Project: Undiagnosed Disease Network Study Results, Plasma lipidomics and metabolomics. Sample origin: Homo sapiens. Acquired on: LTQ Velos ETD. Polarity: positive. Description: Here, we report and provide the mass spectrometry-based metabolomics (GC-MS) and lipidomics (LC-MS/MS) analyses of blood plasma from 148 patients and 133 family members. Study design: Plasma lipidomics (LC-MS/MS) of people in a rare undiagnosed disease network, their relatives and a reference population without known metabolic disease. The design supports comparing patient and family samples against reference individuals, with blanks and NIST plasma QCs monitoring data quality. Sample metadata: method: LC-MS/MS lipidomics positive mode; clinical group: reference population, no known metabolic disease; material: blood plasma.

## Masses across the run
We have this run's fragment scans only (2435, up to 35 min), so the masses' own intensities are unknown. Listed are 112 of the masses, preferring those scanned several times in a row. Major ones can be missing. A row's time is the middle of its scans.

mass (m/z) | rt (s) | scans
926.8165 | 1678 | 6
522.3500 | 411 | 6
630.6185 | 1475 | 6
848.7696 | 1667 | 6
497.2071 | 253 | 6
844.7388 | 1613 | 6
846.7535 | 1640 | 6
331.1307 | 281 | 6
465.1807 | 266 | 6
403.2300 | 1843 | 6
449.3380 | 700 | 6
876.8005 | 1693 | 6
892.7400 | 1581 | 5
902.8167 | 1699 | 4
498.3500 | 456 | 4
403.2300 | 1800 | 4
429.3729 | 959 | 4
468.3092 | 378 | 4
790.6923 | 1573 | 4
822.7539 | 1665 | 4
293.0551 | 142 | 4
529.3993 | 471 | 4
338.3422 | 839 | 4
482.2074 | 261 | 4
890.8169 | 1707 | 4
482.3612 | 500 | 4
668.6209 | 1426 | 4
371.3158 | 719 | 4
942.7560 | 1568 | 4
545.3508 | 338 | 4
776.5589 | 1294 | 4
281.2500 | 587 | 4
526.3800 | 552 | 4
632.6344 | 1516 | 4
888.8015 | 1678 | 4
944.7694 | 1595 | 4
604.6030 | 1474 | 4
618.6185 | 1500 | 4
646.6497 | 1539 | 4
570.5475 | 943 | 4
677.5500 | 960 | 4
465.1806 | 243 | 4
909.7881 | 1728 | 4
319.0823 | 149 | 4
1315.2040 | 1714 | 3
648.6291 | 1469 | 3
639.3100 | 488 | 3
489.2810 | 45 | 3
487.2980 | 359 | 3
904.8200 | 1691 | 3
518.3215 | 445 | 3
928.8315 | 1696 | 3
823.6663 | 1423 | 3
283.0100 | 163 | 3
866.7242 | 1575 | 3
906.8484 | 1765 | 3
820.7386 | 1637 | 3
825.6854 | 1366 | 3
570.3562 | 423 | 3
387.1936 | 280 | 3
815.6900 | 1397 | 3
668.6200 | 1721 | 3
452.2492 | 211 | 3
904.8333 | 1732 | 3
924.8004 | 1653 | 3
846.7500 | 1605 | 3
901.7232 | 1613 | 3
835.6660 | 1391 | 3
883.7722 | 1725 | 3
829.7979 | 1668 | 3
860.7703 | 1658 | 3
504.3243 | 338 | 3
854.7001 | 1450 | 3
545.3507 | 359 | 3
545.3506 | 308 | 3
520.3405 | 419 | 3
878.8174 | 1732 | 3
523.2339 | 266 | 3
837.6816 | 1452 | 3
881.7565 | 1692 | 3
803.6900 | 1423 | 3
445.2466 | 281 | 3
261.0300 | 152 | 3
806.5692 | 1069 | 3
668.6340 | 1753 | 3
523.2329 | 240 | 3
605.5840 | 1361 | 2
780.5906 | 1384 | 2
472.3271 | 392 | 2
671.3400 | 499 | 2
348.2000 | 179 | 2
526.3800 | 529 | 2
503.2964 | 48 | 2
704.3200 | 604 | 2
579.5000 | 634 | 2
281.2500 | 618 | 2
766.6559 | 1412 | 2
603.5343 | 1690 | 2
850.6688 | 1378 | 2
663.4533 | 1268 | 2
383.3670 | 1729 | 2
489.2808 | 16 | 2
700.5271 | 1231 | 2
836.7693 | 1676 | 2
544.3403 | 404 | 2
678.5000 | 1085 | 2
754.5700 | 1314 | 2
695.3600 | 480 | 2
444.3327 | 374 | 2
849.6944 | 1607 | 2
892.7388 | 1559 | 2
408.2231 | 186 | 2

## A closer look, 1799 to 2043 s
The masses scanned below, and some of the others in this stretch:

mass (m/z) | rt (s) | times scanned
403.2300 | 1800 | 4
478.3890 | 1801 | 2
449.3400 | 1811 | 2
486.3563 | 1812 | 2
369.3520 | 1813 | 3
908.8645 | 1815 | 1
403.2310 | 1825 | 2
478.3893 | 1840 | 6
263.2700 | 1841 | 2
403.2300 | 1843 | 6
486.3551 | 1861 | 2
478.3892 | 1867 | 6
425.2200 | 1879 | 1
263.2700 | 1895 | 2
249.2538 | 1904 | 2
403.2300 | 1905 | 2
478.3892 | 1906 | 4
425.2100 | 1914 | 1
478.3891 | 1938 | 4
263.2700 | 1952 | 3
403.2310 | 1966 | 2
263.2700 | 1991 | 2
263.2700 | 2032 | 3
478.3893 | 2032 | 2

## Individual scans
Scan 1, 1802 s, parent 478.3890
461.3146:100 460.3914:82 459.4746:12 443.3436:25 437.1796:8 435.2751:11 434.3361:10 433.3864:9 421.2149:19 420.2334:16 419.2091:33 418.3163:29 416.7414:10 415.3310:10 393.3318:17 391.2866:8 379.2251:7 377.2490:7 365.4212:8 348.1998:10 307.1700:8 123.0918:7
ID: Ion formula probably C29H52NO4+. A better scan would help confirm this.

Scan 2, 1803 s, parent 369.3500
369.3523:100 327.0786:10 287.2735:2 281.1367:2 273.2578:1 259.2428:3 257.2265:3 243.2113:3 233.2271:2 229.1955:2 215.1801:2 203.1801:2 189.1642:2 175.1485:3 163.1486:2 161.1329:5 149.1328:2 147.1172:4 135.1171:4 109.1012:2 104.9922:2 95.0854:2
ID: Ion formula probably C27H45+. A better scan would help confirm this.
Peak formulas, by exact mass:
95.0854 C7H11+
109.1012 C8H13+
135.1171 C10H15+
147.1172 C11H15+
149.1328 C11H17+
161.1329 C12H17+
163.1486 C12H19+
175.1485 C13H19+
189.1642 C14H21+
203.1801 C15H23+
215.1801 C16H23+
229.1955 C17H25+
233.2271 C17H29+
243.2113 C18H27+
257.2265 C19H29+
259.2428 C19H31+
273.2578 C20H33+ (C7H12 lost)
287.2735 C21H35+ (C6H10 lost)
369.3523 C27H45+ (precursor)

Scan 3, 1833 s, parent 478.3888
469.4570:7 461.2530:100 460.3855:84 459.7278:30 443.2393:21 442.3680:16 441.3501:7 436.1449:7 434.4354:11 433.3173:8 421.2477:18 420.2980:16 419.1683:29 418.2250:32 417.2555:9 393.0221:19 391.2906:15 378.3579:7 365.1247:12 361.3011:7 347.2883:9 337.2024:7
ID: Ion formula probably C29H52NO4+.

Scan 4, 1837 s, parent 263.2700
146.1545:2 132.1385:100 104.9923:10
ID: Ion formula probably C14H35N2O2+.
Peak formulas, by exact mass:
132.1385 C7H18NO+

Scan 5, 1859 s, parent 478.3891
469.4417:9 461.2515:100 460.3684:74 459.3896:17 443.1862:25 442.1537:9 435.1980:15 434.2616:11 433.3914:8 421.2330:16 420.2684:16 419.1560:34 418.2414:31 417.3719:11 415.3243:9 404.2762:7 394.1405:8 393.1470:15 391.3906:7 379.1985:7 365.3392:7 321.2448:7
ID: Ion formula probably C29H52NO4+. A better scan would help confirm this.

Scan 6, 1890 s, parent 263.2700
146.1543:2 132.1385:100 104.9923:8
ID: Ion formula probably C14H35N2O2+.
Peak formulas, by exact mass:
132.1385 C7H18NO+

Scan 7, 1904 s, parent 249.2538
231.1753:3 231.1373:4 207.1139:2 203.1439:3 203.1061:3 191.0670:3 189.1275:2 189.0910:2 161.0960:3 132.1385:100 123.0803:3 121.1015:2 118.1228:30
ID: Fragments with one fitting formula: 132.1385 C7H18NO+, 118.1228 C6H16NO+.

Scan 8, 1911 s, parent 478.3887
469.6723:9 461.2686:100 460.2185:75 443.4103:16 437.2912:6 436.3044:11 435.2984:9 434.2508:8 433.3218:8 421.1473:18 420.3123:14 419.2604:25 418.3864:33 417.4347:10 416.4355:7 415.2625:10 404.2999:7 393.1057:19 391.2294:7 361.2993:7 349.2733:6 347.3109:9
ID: Ion formula probably C29H52NO4+. A better scan would help confirm this.

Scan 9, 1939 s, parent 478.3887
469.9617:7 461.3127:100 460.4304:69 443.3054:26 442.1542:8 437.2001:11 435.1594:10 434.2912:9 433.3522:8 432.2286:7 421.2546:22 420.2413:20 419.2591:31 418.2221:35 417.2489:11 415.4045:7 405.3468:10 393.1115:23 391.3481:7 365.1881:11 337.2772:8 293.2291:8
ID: Ion formula probably C29H52NO4+. A better scan would help confirm this.

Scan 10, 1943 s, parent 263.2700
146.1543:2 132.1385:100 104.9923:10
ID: Ion formula probably C14H35N2O2+.
Peak formulas, by exact mass:
132.1385 C7H18NO+

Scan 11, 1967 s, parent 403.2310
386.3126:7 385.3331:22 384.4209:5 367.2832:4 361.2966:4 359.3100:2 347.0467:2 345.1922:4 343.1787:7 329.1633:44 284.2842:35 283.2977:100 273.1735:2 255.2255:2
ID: Ion formula probably C20H35O8+. A better scan would help confirm this.

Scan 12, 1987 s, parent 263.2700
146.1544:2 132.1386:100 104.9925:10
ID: Ion formula probably C14H35N2O2+.
Peak formulas, by exact mass:
132.1386 C7H18NO+

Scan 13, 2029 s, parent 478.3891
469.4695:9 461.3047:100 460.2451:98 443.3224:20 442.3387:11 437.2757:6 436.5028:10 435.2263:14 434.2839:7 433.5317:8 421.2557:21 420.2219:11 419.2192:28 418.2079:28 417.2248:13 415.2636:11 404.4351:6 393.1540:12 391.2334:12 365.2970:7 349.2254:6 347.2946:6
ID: Ion formula probably C29H52NO4+. A better scan would help confirm this.

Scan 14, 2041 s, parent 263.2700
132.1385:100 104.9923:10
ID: Ion formula probably C14H35N2O2+.
Peak formulas, by exact mass:
132.1385 C7H18NO+

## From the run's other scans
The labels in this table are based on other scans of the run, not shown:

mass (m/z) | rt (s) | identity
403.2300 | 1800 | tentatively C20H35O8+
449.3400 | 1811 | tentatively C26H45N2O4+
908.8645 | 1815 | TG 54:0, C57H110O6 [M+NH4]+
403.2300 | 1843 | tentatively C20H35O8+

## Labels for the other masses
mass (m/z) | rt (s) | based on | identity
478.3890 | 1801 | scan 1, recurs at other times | tentatively C29H52NO4+ (perhaps background, or a peak's tail)
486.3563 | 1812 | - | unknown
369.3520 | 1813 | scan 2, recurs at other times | tentatively C27H45+ (perhaps background, or a peak's tail)
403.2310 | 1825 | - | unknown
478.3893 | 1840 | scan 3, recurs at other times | tentatively C29H52NO4+ (perhaps background, or a peak's tail)
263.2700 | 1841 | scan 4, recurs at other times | tentatively C14H35N2O2+ (perhaps background, or a peak's tail)
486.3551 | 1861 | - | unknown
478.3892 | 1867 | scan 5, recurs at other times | tentatively C29H52NO4+ (perhaps background, or a peak's tail)
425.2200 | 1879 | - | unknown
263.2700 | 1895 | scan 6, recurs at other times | tentatively C14H35N2O2+ (perhaps background, or a peak's tail)
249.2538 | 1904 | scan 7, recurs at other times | unknown (perhaps background, or a peak's tail)
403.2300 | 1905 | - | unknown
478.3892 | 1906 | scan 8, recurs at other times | tentatively C29H52NO4+ (perhaps background, or a peak's tail)
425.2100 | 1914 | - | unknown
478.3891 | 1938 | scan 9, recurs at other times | tentatively C29H52NO4+ (perhaps background, or a peak's tail)
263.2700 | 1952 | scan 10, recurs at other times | tentatively C14H35N2O2+ (perhaps background, or a peak's tail)
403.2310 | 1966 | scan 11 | tentatively C20H35O8+
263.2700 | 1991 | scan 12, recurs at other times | tentatively C14H35N2O2+ (perhaps background, or a peak's tail)
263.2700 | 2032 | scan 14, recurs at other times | tentatively C14H35N2O2+ (perhaps background, or a peak's tail)
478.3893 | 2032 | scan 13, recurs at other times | tentatively C29H52NO4+ (perhaps background, or a peak's tail)